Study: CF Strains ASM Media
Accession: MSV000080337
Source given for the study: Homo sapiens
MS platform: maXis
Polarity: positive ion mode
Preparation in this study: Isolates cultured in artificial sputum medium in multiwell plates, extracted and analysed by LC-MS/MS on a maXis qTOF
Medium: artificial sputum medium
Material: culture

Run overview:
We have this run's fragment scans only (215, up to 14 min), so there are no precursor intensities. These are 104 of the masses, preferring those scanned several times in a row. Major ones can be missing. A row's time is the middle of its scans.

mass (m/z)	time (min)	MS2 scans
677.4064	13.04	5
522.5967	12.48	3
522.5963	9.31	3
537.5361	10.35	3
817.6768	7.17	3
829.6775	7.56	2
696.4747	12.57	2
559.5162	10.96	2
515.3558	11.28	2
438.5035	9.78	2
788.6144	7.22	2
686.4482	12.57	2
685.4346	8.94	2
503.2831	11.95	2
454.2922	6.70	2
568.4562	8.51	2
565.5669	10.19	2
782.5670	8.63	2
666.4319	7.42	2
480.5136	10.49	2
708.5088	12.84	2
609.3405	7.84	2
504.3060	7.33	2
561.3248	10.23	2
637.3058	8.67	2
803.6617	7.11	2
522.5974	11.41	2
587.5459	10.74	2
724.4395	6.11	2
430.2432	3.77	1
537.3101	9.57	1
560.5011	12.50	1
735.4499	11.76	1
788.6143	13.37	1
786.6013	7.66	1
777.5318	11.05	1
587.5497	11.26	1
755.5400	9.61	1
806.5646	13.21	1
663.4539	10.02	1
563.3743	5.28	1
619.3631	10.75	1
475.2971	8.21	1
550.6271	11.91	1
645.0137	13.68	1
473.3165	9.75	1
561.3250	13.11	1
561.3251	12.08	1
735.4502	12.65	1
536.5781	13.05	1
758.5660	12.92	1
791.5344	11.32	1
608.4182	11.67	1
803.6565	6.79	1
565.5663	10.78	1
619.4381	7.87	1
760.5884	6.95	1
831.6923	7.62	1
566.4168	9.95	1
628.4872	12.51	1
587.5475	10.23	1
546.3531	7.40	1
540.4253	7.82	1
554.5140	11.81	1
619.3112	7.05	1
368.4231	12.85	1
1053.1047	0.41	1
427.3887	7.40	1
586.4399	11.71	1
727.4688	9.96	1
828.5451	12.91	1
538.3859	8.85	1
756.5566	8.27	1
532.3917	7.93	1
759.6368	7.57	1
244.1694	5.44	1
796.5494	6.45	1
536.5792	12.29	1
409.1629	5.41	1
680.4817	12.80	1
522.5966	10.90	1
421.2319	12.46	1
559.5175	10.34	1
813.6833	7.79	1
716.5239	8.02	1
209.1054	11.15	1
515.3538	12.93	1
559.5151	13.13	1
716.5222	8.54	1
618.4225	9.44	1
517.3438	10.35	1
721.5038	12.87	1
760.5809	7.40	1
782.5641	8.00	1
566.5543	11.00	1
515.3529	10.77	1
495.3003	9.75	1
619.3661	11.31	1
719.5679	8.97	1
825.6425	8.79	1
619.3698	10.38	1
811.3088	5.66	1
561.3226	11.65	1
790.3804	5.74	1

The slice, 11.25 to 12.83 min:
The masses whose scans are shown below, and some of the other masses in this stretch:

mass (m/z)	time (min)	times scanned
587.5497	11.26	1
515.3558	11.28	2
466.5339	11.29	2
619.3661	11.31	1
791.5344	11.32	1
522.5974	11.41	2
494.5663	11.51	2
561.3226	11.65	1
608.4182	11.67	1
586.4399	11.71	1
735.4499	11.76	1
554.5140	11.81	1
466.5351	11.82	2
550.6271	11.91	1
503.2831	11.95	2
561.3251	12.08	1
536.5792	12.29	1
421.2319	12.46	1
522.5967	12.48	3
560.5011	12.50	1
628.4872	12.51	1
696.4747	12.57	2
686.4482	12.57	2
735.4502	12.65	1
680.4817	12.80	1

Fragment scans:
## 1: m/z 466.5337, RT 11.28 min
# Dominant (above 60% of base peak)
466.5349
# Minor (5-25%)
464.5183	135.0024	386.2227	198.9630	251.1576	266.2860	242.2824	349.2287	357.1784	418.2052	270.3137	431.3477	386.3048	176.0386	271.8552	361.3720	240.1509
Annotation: Ion formula probably C32H68N+.

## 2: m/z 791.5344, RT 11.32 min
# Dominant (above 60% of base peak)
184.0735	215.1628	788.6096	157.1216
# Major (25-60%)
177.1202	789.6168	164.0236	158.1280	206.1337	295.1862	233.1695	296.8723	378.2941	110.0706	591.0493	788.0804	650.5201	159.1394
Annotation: Ion formula probably C45H77NO8P+. What was isolated is the M+1 isotope of that ion.

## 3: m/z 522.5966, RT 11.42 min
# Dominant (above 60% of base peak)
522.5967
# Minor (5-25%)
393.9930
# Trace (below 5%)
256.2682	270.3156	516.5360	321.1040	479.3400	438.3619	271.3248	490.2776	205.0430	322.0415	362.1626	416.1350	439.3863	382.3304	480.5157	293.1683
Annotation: Ion formula probably C36H76N+.

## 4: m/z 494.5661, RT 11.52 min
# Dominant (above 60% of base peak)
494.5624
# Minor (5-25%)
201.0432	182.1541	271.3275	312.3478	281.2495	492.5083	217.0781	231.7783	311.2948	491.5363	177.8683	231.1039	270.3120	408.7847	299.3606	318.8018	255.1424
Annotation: Ion formula probably C34H72N+. This scan alone may not settle the call.

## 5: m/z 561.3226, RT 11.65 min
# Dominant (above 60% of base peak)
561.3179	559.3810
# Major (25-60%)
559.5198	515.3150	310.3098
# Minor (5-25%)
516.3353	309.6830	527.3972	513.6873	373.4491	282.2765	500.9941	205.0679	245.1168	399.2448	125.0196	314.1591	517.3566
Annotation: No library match. No confident formula. Losses from the precursor: CH2O2 to 515.3150.

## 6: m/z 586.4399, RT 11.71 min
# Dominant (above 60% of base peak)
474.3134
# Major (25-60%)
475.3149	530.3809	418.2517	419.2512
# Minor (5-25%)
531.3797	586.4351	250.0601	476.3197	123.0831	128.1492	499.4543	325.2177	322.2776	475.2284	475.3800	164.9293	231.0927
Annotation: C36H61NO3P+; most likely C36H60NO3P as [M+H]+. No structure assigned. Estimated probability 0.77. Likely class: Benzene and substituted derivatives. This scan alone may not settle the call.
Ranked candidates for C36H60NO3P [M+H]+:
CCCCN(CCCC)P(=O)(Oc1ccc(C(C)(C)C)cc1C(C)(C)C)Oc1ccc(C(C)(C)C)cc1C(C)(C)C (in silico), p=0.09
CC(C)(C)c1cc(C(C)(C)C)c(OP(N)(=O)Oc2c(C(C)(C)C)cc(C(C)(C)C)cc2C(C)(C)C)c(C(C)(C)C)c1 (in silico), p=0.03
other, p=0.88
Peaks:
418.2517 C24H37NO3P+
474.3134 C28H45NO3P+
586.4351 C36H61NO3P+ (precursor)

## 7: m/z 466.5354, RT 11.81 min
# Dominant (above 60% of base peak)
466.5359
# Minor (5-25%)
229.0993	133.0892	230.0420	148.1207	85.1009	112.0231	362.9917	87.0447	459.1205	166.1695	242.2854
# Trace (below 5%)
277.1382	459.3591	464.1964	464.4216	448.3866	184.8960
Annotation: Ion formula probably C32H68N+.

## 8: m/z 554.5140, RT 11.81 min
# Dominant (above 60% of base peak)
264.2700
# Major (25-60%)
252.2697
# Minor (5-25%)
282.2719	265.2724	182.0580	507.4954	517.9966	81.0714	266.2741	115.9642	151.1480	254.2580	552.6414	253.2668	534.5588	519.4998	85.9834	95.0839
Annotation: Likely the lipid Cer 34:1;O3 (C34H67NO4, [M+H]+). Estimated probability 0.74.
Peaks:
151.1480 C11H19+
252.2697 C17H34N+
264.2700 C18H34N+

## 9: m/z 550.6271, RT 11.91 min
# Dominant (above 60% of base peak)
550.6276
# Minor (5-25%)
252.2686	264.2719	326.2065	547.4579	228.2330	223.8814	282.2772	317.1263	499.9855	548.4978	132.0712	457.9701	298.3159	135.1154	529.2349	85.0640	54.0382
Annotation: Ion formula probably C38H80N+. This scan alone may not settle the call. Some main peaks are unassigned, so the spectrum may be mixed.

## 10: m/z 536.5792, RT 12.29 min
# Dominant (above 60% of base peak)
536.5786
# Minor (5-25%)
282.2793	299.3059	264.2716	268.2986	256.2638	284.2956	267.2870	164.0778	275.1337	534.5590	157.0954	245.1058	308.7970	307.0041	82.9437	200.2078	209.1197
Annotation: Ion formula probably C36H74NO+. This scan alone may not settle the call.

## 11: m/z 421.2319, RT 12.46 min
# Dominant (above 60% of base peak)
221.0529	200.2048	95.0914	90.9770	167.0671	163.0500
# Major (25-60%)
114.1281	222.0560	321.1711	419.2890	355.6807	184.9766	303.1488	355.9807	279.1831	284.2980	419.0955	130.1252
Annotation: Ion formula probably C18H39NaO7P+. Some main peaks are unassigned, so the spectrum may be mixed.

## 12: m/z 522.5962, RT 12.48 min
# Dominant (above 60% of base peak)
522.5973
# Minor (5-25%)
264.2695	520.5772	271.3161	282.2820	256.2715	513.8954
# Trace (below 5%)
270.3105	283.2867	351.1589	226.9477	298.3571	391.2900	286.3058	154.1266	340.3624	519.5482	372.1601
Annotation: Ion formula probably C36H76N+.

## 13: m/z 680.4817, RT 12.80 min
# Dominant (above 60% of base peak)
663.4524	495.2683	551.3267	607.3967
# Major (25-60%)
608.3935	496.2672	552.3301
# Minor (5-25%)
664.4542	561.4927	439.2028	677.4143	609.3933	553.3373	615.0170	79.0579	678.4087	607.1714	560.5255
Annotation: [M+NH4]+ of C42H63O4P, probably Tris(2,4-di-tert-butylphenyl)phosphate, CC(C)(C)c1ccc(OP(=O)(Oc2ccc(C(C)(C)C)cc2C(C)(C)C)Oc2ccc(C(C)(C)C)cc2C(C)(C)C)c(C(C)(C)C)c1. Estimated probability 0.75. Likely class: Organic phosphoric acids and derivatives. This scan alone may not settle the call.
Ranked candidates for C42H63O4P [M+NH4]+:
Tris(2,4-di-tert-butylphenyl)phosphate, CC(C)(C)c1ccc(OP(=O)(Oc2ccc(C(C)(C)C)cc2C(C)(C)C)Oc2ccc(C(C)(C)C)cc2C(C)(C)C)c(C(C)(C)C)c1, p=0.75
other, p=0.25
Peaks:
439.2028 C26H32O4P+
495.2683 C30H40O4P+
551.3267 C34H48O4P+
663.4524 C42H64O4P+ (NH3 lost)

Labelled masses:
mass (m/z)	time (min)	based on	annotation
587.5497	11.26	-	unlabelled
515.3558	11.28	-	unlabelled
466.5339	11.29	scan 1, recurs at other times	tentatively C32H68N+ (perhaps background, or a peak's tail)
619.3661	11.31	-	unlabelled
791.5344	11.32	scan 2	perhaps an isotope peak of C45H77NO8P+
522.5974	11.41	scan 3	tentatively C36H76N+
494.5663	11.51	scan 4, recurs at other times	tentatively C34H72N+ (perhaps background, or a peak's tail)
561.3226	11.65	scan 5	unlabelled
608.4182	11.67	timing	probably [M+Na]+ of the molecule that gives 586.4399 (C36H60NO3P)
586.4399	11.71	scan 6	probably C36H60NO3P [M+H]+
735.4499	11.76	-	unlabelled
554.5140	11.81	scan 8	likely Cer 34:1;O3, C34H67NO4 [M+H]+
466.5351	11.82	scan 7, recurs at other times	tentatively C32H68N+ (perhaps background, or a peak's tail)
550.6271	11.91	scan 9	tentatively C38H80N+ (the spectrum may be mixed)
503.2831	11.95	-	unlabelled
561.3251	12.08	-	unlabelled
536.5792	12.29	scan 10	tentatively C36H74NO+
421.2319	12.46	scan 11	tentatively C18H39NaO7P+ (the spectrum may be mixed)
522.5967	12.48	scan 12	tentatively C36H76N+
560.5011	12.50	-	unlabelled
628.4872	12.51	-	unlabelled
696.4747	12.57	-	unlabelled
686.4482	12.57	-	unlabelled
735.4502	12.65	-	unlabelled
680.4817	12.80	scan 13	likely Tris(2,4-di-tert-butylphenyl)phosphate, C42H63O4P [M+NH4]+, usually a lab contaminant

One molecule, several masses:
- At 11.71 min, 2 masses probably come from one molecule, C36H60NO3P: 586.4399 [M+H]+ and 608.4182 [M+Na]+.